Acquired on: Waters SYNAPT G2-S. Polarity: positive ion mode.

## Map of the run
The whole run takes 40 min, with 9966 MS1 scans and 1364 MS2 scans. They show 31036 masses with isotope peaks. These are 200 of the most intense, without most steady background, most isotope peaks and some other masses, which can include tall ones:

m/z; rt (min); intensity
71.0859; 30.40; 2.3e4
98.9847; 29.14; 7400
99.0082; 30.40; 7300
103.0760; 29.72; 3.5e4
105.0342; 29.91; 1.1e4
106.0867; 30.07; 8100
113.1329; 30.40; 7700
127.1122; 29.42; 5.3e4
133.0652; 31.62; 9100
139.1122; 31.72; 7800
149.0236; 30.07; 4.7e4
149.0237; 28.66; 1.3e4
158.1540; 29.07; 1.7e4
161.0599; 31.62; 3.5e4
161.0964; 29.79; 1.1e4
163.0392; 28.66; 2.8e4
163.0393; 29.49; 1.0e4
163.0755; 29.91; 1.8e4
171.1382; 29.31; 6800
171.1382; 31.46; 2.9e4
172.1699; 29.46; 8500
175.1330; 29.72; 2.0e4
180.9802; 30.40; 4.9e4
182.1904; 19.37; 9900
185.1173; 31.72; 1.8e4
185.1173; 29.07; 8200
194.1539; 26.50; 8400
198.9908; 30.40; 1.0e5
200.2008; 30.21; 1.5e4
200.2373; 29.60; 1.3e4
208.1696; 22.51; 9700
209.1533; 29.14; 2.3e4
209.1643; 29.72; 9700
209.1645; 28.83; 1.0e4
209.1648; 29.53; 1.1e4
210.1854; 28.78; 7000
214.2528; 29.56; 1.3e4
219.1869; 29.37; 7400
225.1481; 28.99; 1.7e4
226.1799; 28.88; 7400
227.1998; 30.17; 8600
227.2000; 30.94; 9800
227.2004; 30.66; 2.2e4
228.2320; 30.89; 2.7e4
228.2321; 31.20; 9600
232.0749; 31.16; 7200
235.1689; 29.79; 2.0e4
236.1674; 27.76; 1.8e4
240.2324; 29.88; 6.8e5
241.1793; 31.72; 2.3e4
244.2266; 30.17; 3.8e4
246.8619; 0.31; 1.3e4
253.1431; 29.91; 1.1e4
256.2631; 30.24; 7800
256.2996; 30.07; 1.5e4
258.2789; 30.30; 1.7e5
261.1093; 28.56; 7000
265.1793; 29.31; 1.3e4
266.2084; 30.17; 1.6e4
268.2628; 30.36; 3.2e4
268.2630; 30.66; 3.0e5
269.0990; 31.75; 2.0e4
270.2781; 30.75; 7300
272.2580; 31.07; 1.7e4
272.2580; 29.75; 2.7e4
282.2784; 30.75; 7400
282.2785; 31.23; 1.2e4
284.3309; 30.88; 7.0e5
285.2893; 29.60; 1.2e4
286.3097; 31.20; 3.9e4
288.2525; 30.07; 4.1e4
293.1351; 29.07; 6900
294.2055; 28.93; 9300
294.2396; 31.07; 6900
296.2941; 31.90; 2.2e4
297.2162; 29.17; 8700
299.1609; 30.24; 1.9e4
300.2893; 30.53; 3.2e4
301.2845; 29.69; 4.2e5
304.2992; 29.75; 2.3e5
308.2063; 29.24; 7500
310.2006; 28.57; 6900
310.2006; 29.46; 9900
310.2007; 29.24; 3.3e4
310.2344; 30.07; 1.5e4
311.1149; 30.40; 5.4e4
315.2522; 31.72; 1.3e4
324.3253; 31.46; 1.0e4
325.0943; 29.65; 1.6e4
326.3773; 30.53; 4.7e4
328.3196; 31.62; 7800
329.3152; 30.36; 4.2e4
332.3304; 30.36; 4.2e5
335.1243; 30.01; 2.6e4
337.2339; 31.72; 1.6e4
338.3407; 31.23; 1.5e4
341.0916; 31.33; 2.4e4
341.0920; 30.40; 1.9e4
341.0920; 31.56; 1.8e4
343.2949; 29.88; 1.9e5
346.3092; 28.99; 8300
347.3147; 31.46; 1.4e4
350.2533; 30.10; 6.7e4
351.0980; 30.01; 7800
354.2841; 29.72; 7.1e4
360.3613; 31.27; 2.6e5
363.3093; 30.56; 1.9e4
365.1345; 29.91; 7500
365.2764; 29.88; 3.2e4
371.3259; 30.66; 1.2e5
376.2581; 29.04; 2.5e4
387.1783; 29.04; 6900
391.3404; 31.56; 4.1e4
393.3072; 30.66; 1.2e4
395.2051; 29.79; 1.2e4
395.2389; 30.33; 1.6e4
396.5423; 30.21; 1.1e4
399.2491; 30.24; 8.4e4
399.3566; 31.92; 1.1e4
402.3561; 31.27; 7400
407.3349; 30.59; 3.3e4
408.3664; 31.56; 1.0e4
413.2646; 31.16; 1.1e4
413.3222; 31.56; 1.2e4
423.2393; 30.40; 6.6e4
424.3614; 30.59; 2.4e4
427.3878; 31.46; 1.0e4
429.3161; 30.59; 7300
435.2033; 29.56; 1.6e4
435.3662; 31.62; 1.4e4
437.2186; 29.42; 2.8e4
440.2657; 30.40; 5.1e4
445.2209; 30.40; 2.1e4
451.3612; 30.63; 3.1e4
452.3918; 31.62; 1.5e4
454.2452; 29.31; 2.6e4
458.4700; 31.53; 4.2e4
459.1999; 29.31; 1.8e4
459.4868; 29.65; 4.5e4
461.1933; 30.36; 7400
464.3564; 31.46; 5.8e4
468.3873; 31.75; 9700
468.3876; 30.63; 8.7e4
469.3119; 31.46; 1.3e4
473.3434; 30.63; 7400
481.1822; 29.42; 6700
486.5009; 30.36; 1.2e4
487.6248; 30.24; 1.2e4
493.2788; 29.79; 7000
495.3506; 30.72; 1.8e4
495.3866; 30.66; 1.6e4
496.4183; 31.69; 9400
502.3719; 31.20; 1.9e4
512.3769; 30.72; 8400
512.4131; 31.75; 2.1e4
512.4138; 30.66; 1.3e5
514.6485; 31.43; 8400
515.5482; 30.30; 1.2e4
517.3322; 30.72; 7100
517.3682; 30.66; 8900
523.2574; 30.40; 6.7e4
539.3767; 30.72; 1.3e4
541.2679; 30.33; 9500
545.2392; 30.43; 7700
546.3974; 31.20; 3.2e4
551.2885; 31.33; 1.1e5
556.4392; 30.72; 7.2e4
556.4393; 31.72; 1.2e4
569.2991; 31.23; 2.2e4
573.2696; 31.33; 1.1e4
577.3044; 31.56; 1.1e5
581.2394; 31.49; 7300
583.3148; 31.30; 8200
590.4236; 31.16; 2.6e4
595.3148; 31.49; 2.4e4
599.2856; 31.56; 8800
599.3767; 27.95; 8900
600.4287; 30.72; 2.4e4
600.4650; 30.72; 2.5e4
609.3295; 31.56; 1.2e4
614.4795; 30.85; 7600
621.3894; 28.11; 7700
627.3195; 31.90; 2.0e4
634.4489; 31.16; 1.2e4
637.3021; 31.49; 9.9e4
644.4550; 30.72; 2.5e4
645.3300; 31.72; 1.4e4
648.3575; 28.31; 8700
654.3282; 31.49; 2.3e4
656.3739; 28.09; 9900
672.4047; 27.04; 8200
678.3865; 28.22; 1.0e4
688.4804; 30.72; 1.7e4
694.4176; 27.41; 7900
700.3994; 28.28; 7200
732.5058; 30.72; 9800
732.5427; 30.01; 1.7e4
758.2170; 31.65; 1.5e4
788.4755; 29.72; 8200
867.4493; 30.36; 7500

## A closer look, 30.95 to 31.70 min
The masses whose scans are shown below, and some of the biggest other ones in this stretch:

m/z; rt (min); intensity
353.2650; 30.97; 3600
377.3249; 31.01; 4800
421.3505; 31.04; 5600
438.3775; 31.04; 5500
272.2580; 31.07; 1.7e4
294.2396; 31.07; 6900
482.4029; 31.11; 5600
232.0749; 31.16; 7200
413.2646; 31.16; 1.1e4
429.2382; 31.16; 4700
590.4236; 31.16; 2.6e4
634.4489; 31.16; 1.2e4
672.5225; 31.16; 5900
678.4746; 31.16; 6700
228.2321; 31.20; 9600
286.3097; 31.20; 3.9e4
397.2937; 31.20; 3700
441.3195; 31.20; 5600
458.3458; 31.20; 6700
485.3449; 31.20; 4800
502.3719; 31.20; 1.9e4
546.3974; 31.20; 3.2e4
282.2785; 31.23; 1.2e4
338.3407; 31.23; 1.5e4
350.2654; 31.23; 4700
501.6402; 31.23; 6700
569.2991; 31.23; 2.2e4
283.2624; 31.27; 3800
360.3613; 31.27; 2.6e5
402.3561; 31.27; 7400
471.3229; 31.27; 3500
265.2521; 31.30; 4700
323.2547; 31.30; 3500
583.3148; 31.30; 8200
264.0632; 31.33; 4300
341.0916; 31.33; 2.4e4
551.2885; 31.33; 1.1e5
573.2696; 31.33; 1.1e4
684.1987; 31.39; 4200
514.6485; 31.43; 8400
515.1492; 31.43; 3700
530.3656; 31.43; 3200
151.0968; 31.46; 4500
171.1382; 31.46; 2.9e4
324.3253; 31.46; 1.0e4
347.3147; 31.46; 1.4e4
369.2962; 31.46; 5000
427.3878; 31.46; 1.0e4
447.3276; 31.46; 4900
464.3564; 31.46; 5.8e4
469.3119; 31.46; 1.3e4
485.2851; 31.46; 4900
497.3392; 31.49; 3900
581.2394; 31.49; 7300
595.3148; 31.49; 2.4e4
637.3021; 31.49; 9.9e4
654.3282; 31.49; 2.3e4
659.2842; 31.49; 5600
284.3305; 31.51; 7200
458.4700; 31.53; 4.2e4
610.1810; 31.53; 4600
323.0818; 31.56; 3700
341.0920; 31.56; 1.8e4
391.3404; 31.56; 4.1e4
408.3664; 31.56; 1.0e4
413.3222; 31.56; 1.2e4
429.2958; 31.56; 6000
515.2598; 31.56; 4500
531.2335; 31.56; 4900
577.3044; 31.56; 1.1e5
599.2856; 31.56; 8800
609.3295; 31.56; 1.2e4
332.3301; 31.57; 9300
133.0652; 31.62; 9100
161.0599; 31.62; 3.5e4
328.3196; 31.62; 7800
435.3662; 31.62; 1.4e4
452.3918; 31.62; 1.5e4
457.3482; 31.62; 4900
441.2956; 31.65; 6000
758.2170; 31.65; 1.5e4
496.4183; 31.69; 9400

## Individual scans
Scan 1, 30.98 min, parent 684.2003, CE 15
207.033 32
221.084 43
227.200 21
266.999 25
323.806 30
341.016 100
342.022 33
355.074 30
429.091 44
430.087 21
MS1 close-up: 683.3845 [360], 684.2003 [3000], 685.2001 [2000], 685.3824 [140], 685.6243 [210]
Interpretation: Reads as siloxane background ion. (p = 0.95)

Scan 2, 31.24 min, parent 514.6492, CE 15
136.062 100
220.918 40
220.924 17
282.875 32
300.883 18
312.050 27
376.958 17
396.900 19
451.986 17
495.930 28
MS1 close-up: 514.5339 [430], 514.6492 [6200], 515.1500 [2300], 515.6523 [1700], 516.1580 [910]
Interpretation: Reads as multiply charged ion. Another ion of the same compound would help confirm this. (p = 0.90)

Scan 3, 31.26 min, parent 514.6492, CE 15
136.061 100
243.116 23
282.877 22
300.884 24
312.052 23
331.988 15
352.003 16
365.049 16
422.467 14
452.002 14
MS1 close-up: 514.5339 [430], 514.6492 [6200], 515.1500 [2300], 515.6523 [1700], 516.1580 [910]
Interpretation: Reads as multiply charged ion. Another ion of the same compound would help confirm this. (p = 0.90)

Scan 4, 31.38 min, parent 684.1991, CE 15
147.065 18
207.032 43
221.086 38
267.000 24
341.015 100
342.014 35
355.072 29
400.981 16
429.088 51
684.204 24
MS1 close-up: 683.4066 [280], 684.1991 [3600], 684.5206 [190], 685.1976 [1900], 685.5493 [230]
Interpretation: Reads as siloxane background ion. This scan alone may not settle the call. (p = 0.93)

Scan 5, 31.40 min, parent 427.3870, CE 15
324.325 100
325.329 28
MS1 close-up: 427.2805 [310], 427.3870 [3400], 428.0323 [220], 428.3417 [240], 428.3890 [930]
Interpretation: [M+H]+ of C25H50N2O3; a weak lead is carboxymethyl-dimethyl-[3-(octadecanoylamino)propyl]azanium, CCCCCCCCCCCCCCCCCC(=O)NCCC[N+](C)(C)CC(=O)[O-] or something close to it. (p = 0.68).
Peak assignments: 324.325 = C21H42NO+

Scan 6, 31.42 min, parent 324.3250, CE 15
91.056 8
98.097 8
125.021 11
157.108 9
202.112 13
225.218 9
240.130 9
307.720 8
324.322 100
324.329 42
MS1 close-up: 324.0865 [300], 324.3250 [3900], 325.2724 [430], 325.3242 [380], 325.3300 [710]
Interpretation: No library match. No formula scored well. By mass alone: 98.097 C6H12N+.

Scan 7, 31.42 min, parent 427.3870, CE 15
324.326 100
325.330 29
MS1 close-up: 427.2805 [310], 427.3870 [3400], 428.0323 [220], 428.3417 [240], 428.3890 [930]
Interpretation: Likely formula C25H50N2O3 ([M+H]+, ion C25H51N2O3+). (p = 0.71).
Peak assignments: 324.326 = C21H42NO+
Ranked candidates for C25H50N2O3 [M+H]+: carboxymethyl-dimethyl-[3-(octadecanoylamino)propyl]azanium, CCCCCCCCCCCCCCCCCC(=O)NCCC[N+](C)(C)CC(=O)[O-], p=49% | CC(C)CCCCCCCCCCCCCCC(=O)NCCC[N+](C)(C)CC(=O)[O-], p=4% | not listed, p=47%

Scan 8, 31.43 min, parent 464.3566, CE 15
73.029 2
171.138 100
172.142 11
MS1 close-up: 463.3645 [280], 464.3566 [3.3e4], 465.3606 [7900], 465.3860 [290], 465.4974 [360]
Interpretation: Likely Tetraethylene glycol di(2-ethylhexanoate), CCCCC(CC)C(=O)OCCOCCOCCOCCOC(=O)C(CC)CCCC (C24H46O7, [M+NH4]+). (p = 0.75).
Peak assignments: 171.138 = C10H19O2+
Ranked candidates for C24H46O7 [M+NH4]+: Tetraethylene glycol di(2-ethylhexanoate), CCCCC(CC)C(=O)OCCOCCOCCOCCOC(=O)C(CC)CCCC, p=75% | not listed, p=25%

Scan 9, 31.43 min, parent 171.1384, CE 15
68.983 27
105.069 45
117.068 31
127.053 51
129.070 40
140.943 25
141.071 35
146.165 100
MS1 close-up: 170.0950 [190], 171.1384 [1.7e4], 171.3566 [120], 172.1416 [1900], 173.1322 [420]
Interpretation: Elutes with scan 8, whose fragments include this mass, so it may be a piece broken off in the ion source. Without that clue: Composition C10H19O2+; not identified further. May be an in-source fragment. Much of the strong signal is not assigned to this ion.

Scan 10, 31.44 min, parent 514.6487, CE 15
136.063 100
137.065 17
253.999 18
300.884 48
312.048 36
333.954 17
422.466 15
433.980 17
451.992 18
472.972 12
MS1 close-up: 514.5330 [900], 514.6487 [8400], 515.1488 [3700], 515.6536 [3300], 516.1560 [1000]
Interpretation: Reads as multiply charged ion. Another ion of the same compound would help confirm this. (p = 0.90)

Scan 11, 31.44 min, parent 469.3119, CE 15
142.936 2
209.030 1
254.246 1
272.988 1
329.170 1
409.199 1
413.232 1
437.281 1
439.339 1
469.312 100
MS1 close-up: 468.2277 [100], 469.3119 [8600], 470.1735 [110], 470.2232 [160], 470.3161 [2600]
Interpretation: Elutes with scan 8, and the two masses fit one molecule, C24H46O7, as [M+NH4]+ there and [M+Na]+ here. The ion is then C24H46NaO7+.

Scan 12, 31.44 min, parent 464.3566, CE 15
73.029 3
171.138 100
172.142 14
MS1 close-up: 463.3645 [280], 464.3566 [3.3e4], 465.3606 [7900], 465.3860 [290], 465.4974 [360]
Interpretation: Likely Tetraethylene glycol di(2-ethylhexanoate), CCCCC(CC)C(=O)OCCOCCOCCOCCOC(=O)C(CC)CCCC (C24H46O7, [M+NH4]+). (p = 0.74).
Peak assignments: 171.138 = C10H19O2+
Ranked candidates for C24H46O7 [M+NH4]+: Tetraethylene glycol di(2-ethylhexanoate), CCCCC(CC)C(=O)OCCOCCOCCOCCOC(=O)C(CC)CCCC, p=74% | not listed, p=26%

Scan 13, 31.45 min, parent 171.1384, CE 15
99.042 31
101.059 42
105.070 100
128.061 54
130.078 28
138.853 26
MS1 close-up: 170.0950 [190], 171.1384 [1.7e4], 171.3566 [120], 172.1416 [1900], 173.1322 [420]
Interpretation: Appears at about the same time as scan 8, whose fragments include this mass, so it may be a piece formed before the scan. Without that clue: Best ion formula, uncertain: C10H19O2+. May be an in-source fragment. (p = 0.59).
Peak assignments: 99.042 = C5H7O2+ (loss of C5H12) | 101.059 = C5H9O2+ (loss of C5H10) | 105.070 = C8H9+

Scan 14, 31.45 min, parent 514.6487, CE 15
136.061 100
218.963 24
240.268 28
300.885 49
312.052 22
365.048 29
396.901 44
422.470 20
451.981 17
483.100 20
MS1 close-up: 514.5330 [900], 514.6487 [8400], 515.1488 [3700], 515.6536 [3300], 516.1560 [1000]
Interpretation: Reads as multiply charged ion. Another ion of the same compound would help confirm this. (p = 0.90)

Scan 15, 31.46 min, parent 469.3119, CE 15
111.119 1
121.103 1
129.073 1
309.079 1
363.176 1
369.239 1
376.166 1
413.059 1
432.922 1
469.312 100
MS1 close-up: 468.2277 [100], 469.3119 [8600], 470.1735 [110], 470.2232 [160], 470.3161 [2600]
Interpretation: Elutes with scan 8, and the two masses fit one molecule, C24H46O7, as [M+NH4]+ there and [M+Na]+ here. That would make the ion C24H46NaO7+.

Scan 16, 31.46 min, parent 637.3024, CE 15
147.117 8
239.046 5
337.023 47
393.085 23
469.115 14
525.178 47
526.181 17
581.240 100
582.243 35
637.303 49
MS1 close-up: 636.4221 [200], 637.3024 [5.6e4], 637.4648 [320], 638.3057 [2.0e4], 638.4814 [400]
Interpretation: Best ion formula, uncertain: C33H51O8P2+. (p = 0.58).
Peak assignments: 147.117 = C11H15+ | 393.085 = C15H23O8P2+ | 469.115 = C21H27O8P2+ | 525.178 = C25H35O8P2+ | 581.240 = C29H43O8P2+ (loss of C4H8) | 637.303 = C33H51O8P2+ precursor

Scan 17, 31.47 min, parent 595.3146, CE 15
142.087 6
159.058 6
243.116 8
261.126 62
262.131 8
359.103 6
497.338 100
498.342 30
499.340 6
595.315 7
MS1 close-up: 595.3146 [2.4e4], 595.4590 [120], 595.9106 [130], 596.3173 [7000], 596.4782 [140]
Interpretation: Likely formula C27H51N2O8PS ([M+H]+, ion C27H52N2O8PS+). (p = 0.88). Class: Carboxylic acids and derivatives.
Peak assignments: 142.087 = C7H12NO2+ | 359.103 = C11H24N2O7PS+ | 497.338 = C27H49N2O4S+ (loss of H3PO4) | 595.315 = C27H52N2O8PS+ precursor
Ranked candidates for C27H51N2O8PS [M+H]+: CCCCCCC=CCCCCCCCC(=O)SCCNC(=O)CCNC(=O)C(O)C(C)(C)COP(=O)(O)O, p=33% | not listed, p=67%

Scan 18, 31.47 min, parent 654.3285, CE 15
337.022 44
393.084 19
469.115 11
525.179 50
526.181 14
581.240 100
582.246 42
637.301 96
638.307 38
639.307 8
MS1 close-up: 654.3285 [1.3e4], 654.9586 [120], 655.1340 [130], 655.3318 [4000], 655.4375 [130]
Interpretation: Elutes with scan 16, and the two masses fit one molecule, C33H50O8P2, as [M+H]+ there and [M+NH4]+ here. [M+NH4]+ of C33H50O8P2; best candidate, uncertain: CC(C)(C)c1ccc(OP2(=O)OCC3(CO2)COP(=O)(Oc2ccc(C(C)(C)C)cc2C(C)(C)C)OC3)c(C(C)(C)C)c1. (p = 0.63).
Peak assignments: 393.084 = C15H23O8P2+ | 469.115 = C21H27O8P2+ | 525.179 = C25H35O8P2+ | 581.240 = C29H43O8P2+ (loss of C4H11N) | 637.301 = C33H51O8P2+ (loss of NH3)
Ranked candidates for C33H50O8P2 [M+NH4]+: CC(C)(C)c1ccc(OP2(=O)OCC3(CO2)COP(=O)(Oc2ccc(C(C)(C)C)cc2C(C)(C)C)OC3)c(C(C)(C)C)c1, p=63% | not listed, p=37%

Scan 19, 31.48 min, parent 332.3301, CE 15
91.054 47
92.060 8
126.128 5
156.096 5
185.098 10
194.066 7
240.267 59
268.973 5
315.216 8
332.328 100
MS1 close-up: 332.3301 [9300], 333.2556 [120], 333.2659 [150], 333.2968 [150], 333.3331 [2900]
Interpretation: [M]+ of C23H42N; a weak lead is Benzyl-dimethyl-tetradecylammonium, CCCCCCCCCCCCCC[N+](C)(C)Cc1ccccc1 or something close to it. (p = 0.62).
Peak assignments: 91.054 = C7H7+ | 126.128 = C8H16N+ | 240.267 = C16H34N+ (loss of C7H8) | 332.328 = C23H42N+ precursor

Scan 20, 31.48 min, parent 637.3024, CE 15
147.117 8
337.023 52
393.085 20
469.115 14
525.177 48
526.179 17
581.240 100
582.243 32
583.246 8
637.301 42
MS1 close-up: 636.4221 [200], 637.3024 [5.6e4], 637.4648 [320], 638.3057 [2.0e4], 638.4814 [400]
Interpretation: Comes out with scan 18, and the two masses fit one molecule, C33H50O8P2, as [M+NH4]+ there and [M+H]+ here. So this ion is probably C33H51O8P2+.
Peak assignments: 147.117 = C11H15+ | 393.085 = C15H23O8P2+ | 469.115 = C21H27O8P2+ | 525.177 = C25H35O8P2+ | 581.240 = C29H43O8P2+ (loss of C4H8) | 637.301 = C33H51O8P2+ precursor

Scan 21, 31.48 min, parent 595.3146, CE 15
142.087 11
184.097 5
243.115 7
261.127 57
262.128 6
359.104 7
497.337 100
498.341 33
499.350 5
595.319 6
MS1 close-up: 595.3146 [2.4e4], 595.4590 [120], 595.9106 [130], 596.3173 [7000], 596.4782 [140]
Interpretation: Likely formula C27H51N2O8PS ([M+H]+, ion C27H52N2O8PS+). (p = 0.88). Class: Carboxylic acids and derivatives.
Peak assignments: 142.087 = C7H12NO2+ | 184.097 = C9H14NO3+ | 359.104 = C11H24N2O7PS+ | 497.337 = C27H49N2O4S+ (loss of H3PO4) | 595.319 = C27H52N2O8PS+ precursor
Ranked candidates for C27H51N2O8PS [M+H]+: CCCCCCC=CCCCCCCCC(=O)SCCNC(=O)CCNC(=O)C(O)C(C)(C)COP(=O)(O)O, p=33% | not listed, p=67%

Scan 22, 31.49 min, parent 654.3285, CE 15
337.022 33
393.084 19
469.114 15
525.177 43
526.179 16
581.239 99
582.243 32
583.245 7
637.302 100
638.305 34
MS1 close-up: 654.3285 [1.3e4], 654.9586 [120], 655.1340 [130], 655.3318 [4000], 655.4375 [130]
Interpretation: Comes out with scan 16, and together they fit one molecule, C33H50O8P2, as [M+H]+ there and [M+NH4]+ here. The ion is then C33H54NO8P2+.
Peak assignments: 393.084 = C15H23O8P2+ | 469.114 = C21H27O8P2+ | 525.177 = C25H35O8P2+ | 581.239 = C29H43O8P2+ (loss of C4H11N) | 637.302 = C33H51O8P2+ (loss of NH3)

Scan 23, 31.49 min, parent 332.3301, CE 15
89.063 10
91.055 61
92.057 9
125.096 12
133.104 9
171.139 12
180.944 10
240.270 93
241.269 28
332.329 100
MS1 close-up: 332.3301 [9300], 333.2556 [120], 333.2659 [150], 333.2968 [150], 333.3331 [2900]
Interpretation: [M]+ of C23H42N; a weak lead is Benzyl-dimethyl-tetradecylammonium, CCCCCCCCCCCCCC[N+](C)(C)Cc1ccccc1 or something close to it. (p = 0.56).
Peak assignments: 91.055 = C7H7+ | 240.270 = C16H34N+ (loss of C7H8) | 332.329 = C23H42N+ precursor

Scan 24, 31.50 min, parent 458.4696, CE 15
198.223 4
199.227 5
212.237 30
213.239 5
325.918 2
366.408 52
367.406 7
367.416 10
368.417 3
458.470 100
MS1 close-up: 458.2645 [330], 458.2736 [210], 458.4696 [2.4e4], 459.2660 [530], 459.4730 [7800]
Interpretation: Likely formula C32H60N ([M]+, ion C32H60N+). (p = 0.74).
Peak assignments: 198.223 = C13H28N+ | 212.237 = C14H30N+ | 366.408 = C25H52N+ (loss of C7H8) | 458.470 = C32H60N+ precursor
Ranked candidates for C32H60N [M]+: benzyl-didodecyl-methylazanium, CCCCCCCCCCCC[N+](C)(CCCCCCCCCCCC)Cc1ccccc1, p=38% | benzyl-dimethyl-tricosylazanium, CCCCCCCCCCCCCCCCCCCCCCC[N+](C)(C)Cc1ccccc1, p=23% | not listed, p=39%

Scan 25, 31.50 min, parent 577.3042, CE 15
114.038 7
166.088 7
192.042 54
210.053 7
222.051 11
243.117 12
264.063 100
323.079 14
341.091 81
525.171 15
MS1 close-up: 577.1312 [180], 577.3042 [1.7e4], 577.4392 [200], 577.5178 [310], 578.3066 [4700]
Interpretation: Best ion formula, uncertain: C27H50N2O7PS+. Another ion of the same compound would help confirm this. (p = 0.79).
Peak assignments: 114.038 = C5H8NS+ | 166.088 = C6H16NO2S+ | 323.079 = C11H20N2O5PS+ | 341.091 = C11H22N2O6PS+

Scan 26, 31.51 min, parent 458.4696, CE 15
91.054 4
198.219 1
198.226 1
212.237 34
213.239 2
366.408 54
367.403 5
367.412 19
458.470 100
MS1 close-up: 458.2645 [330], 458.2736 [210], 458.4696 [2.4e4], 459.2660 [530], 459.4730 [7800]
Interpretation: Likely formula C32H60N ([M]+, ion C32H60N+). (p = 0.74).
Peak assignments: 91.054 = C7H7+ | 212.237 = C14H30N+ | 366.408 = C25H52N+ (loss of C7H8) | 458.470 = C32H60N+ precursor
Ranked candidates for C32H60N [M]+: benzyl-didodecyl-methylazanium, CCCCCCCCCCCC[N+](C)(CCCCCCCCCCCC)Cc1ccccc1, p=38% | benzyl-dimethyl-tricosylazanium, CCCCCCCCCCCCCCCCCCCCCCC[N+](C)(C)Cc1ccccc1, p=30% | not listed, p=32%

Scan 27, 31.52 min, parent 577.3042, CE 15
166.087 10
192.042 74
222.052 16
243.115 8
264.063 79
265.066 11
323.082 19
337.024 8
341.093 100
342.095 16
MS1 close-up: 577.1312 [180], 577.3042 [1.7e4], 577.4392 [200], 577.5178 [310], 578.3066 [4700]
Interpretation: Best ion formula, uncertain: C27H50N2O7PS+. Another ion of the same compound would help confirm this. (p = 0.78).
Peak assignments: 323.082 = C11H20N2O5PS+ | 337.024 = C10H14N2O7PS+ | 341.093 = C11H22N2O6PS+

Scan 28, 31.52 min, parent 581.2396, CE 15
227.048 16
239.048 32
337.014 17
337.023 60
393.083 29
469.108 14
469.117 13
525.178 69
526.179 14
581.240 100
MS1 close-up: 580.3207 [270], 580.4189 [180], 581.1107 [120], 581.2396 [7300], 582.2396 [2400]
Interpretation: Comes out with scan 18, whose fragments include this mass, so it may be a piece broken off in the ion source. Without that clue: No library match. No formula scored well. Losses from the precursor: C4H8 to 525.178.

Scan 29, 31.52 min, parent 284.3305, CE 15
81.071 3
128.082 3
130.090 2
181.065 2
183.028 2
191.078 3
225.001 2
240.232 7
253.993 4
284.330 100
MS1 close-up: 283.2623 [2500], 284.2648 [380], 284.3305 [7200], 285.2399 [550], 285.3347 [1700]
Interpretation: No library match. No formula scored well. By mass alone: 81.071 C6H9+.

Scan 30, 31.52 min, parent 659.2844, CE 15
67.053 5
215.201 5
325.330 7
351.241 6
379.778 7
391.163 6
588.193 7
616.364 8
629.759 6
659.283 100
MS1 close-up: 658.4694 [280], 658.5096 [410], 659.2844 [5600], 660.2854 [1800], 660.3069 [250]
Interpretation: Appears at about the same time as scan 18, and together they fit one molecule, C33H50O8P2, as [M+NH4]+ there and [M+Na]+ here. That would make the ion C33H50NaO8P2+.

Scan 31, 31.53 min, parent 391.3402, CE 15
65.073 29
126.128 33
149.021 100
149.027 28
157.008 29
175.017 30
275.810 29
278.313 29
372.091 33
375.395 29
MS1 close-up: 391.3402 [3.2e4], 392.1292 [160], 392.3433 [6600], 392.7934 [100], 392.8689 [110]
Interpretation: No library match. No formula scored well. By mass alone: 126.128 C8H16N+.

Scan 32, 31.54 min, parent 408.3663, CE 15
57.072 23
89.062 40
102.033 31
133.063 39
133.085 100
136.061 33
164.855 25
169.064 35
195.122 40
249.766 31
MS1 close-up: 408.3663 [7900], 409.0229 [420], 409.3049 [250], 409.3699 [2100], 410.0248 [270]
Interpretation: Best ion formula, uncertain: C22H50NO5+. The call may need more than this one scan.

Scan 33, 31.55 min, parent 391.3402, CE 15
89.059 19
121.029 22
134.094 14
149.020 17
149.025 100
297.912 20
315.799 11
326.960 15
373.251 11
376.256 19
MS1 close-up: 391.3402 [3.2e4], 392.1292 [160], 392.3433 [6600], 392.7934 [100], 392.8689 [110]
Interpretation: Elutes with scan 32, and the two masses fit one molecule, C22H46O5, as [M+NH4]+ there and [M+H]+ here. So this ion is probably C22H47O5+.

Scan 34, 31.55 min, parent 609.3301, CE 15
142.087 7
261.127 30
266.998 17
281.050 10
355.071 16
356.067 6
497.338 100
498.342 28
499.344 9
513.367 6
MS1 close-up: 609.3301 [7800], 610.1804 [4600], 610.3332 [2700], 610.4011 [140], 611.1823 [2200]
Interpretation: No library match. Tentative formulas, best first: C36H47F2N2O2S+, score 0.34.

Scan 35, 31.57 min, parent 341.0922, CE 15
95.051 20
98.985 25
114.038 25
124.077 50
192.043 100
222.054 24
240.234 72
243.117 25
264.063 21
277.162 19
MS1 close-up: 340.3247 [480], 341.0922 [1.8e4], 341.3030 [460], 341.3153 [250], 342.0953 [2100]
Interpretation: Appears at about the same time as scan 25, whose fragments include this mass, so it may be a piece broken off in the ion source. Going by this scan only: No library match. No formula scored well. Losses from the precursor: H3PO4 to 243.117. By mass alone: 124.077 C7H10NO+.

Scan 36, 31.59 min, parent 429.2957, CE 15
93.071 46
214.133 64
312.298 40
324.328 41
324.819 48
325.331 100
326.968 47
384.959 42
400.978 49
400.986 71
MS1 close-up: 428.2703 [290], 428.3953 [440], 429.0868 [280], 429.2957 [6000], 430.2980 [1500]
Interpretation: Comes out with scan 32, and together they fit one molecule, C22H46O5, as [M+NH4]+ there and [M+K]+ here. From this scan alone: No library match. No formula scored well. By mass alone: 93.071 C7H9+.

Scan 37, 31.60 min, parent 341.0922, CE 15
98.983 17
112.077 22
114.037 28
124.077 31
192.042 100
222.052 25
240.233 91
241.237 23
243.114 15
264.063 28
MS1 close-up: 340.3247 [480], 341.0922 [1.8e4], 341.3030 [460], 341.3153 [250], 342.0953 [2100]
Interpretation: Elutes with scan 25, which has this ion among its fragments, so it may be a piece broken off in the ion source. Going by this scan only: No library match. No formula scored well. Losses from the precursor: H3PO4 to 243.114. By mass alone: 112.077 C6H10NO+.

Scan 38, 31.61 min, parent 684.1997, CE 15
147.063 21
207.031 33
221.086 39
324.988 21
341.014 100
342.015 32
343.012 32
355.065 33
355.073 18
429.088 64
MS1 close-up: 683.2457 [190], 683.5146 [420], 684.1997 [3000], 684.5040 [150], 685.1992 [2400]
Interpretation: Reads as siloxane background ion. This scan alone may not settle the call. (p = 0.93)

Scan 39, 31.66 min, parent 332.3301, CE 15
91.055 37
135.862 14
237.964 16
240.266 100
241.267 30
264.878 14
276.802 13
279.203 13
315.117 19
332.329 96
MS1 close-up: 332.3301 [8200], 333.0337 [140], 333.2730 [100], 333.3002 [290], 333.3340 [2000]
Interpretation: [M]+ of C23H42N; a weak lead is Benzyl-dimethyl-tetradecylammonium, CCCCCCCCCCCCCC[N+](C)(C)Cc1ccccc1 or something close to it.

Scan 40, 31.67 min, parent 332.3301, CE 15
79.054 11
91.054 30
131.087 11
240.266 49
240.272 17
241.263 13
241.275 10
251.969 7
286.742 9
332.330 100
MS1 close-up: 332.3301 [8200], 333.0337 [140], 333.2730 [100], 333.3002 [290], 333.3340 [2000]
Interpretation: [M]+ of C23H42N; a weak lead is Benzyl-dimethyl-tetradecylammonium, CCCCCCCCCCCCCC[N+](C)(C)Cc1ccccc1 or something close to it. (p = 0.62).
Peak assignments: 79.054 = C6H7+ | 91.054 = C7H7+ | 131.087 = C10H11+ | 240.266 = C16H34N+ (loss of C7H8) | 332.330 = C23H42N+ precursor

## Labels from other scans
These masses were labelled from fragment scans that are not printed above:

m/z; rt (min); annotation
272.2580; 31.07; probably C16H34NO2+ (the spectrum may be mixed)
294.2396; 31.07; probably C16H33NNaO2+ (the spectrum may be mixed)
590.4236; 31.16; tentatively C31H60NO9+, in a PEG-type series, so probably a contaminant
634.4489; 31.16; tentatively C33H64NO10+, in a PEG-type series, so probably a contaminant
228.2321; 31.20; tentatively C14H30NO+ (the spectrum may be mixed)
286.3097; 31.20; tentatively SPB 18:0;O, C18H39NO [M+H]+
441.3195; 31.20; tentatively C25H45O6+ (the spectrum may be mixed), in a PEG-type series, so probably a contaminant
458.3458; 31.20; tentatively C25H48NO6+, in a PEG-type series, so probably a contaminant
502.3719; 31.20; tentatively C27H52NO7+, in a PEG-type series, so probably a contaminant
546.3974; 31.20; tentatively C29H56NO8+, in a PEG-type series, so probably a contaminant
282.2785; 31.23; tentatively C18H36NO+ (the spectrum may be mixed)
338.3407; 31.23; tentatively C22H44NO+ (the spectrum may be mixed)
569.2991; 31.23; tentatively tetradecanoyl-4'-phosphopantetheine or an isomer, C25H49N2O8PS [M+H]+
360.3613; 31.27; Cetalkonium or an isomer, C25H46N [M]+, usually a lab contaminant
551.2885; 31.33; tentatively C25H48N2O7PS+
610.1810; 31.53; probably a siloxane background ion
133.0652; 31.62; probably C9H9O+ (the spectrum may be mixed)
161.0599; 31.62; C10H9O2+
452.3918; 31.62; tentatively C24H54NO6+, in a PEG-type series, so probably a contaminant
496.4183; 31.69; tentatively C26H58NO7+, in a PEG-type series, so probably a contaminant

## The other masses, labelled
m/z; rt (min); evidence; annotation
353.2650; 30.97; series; probably a PEG-type polymer or detergent, in a series with steps of C2H4O
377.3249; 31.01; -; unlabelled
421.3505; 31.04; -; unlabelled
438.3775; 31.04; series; probably a PEG-type polymer or detergent, in a series with steps of C2H4O
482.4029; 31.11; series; probably a PEG-type polymer or detergent, in a series with steps of C2H4O
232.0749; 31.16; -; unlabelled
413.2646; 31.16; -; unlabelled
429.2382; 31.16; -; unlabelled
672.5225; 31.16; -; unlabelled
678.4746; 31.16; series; probably a PEG-type polymer or detergent, in a series with steps of C2H4O
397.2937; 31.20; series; probably a PEG-type polymer or detergent, in a series with steps of C2H4O
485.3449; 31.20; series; probably a PEG-type polymer or detergent, in a series with steps of C2H4O
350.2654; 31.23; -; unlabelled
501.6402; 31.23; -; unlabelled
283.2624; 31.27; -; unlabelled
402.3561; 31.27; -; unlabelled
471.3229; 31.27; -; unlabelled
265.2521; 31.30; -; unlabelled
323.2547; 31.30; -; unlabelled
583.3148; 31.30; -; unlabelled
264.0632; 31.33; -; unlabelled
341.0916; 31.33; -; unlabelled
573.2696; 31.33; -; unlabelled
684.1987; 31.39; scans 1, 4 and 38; probably a siloxane background ion
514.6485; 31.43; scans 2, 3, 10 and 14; probably a multiply charged ion
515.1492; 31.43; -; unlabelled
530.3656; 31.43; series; probably a PEG-type polymer or detergent, in a series with steps of C2H4O
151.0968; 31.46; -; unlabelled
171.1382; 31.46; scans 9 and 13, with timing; C10H19O2+, probably an in-source fragment of the molecule that gives 464.3564 (likely Tetraethylene glycol di(2-ethylhexanoate)), usually a lab contaminant
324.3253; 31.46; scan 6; unlabelled
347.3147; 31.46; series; probably a PEG-type polymer or detergent, in a series with steps of C2H4O
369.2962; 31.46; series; probably a PEG-type polymer or detergent, in a series with steps of C2H4O
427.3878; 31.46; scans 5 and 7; tentatively carboxymethyl-dimethyl-[3-(octadecanoylamino)propyl]azanium or an isomer, C25H50N2O3 [M+H]+, usually a lab contaminant
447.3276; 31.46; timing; probably [M+H]+ of the molecule that gives 464.3564 (likely Tetraethylene glycol di(2-ethylhexanoate)), usually a lab contaminant
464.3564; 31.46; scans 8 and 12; likely Tetraethylene glycol di(2-ethylhexanoate), C24H46O7 [M+NH4]+, usually a lab contaminant
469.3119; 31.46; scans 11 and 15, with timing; probably [M+Na]+ of the molecule that gives 464.3564 (likely Tetraethylene glycol di(2-ethylhexanoate)), usually a lab contaminant
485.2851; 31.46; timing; probably [M+K]+ of the molecule that gives 464.3564 (likely Tetraethylene glycol di(2-ethylhexanoate)), usually a lab contaminant
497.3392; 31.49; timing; probably an in-source fragment of the molecule that gives 595.3148 (C27H51N2O8PS)
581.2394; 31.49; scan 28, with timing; probably an in-source fragment of the molecule that gives 654.3282 (C33H50O8P2), usually a lab contaminant
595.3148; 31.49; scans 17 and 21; probably C27H51N2O8PS [M+H]+
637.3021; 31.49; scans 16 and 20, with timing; probably [M+H]+ of the molecule that gives 654.3282 (C33H50O8P2), usually a lab contaminant
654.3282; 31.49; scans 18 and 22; tentatively CC(C)(C)c1ccc(OP2(=O)OCC3(CO2)COP(=O)(Oc2ccc(C(C)(C)C)cc2C(C)(C)C)OC3)c(C(C)(C)C)c1, C33H50O8P2 [M+NH4]+, usually a lab contaminant
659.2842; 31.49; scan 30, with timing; probably [M+Na]+ of the molecule that gives 654.3282 (C33H50O8P2), usually a lab contaminant
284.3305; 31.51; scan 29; unlabelled
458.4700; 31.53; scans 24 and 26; probably C32H60N [M]+
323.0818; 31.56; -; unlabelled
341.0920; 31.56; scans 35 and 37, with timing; probably an in-source fragment of the molecule that gives 577.3044 (tentatively C27H50N2O7PS+)
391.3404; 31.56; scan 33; tentatively C22H47O5+, which with 413.3222, 408.3664 and 429.2958 fits [M+H]+ of C22H46O5, in a PEG-type series, so probably a contaminant
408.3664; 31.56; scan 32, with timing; probably [M+NH4]+ of the molecule that gives 391.3404 (tentatively C22H46O5), in a PEG-type series, so probably a contaminant
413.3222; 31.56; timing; probably [M+Na]+ of the molecule that gives 391.3404 (tentatively C22H46O5), in a PEG-type series, so probably a contaminant
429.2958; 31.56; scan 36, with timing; probably [M+K]+ of the molecule that gives 391.3404 (tentatively C22H46O5), in a PEG-type series, so probably a contaminant
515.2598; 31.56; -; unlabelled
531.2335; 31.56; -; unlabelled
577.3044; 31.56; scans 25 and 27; tentatively C27H50N2O7PS+
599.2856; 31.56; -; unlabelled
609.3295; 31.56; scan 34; unlabelled
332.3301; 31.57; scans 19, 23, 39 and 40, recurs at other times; tentatively Benzyl-dimethyl-tetradecylammonium or an isomer, C23H42N [M]+, usually a lab contaminant (perhaps background, or a peak's tail)
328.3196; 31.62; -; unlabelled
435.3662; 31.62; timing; probably [M+H]+ of the molecule that gives 452.3918 (tentatively C24H50O6), in a PEG-type series, so probably a contaminant
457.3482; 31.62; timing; probably [M+Na]+ of the molecule that gives 452.3918 (tentatively C24H50O6), in a PEG-type series, so probably a contaminant
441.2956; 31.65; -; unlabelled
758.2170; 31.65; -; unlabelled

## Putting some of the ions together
- At 31.46 min, 5 masses probably come from one molecule, likely Tetraethylene glycol di(2-ethylhexanoate) (C24H46O7), usually a lab contaminant: 464.3564 [M+NH4]+, 447.3276 [M+H]+, 469.3119 [M+Na]+, 485.2851 [M+K]+ and 171.1382 fragment.
- At 31.49 min, 4 masses probably come from one molecule, tentatively CC(C)(C)c1ccc(OP2(=O)OCC3(CO2)COP(=O)(Oc2ccc(C(C)(C)C)cc2C(C)(C)C)OC3)c(C(C)(C)C)c1 (C33H50O8P2), usually a lab contaminant: 654.3282 [M+NH4]+, 637.3021 [M+H]+, 659.2842 [M+Na]+ and 581.2394 fragment.
- At 31.49 min, 2 masses probably come from one molecule, C27H51N2O8PS: 595.3148 [M+H]+ and 497.3392 fragment.
- At 31.56 min, 4 masses probably come from one molecule, C22H46O5, in a PEG-type series, so probably a contaminant: 391.3404 [M+H]+, 413.3222 [M+Na]+, 408.3664 [M+NH4]+ and 429.2958 [M+K]+.
- At 31.62 min, 3 masses probably come from one molecule, C24H50O6, in a PEG-type series, so probably a contaminant: 452.3918 [M+NH4]+, 435.3662 [M+H]+ and 457.3482 [M+Na]+.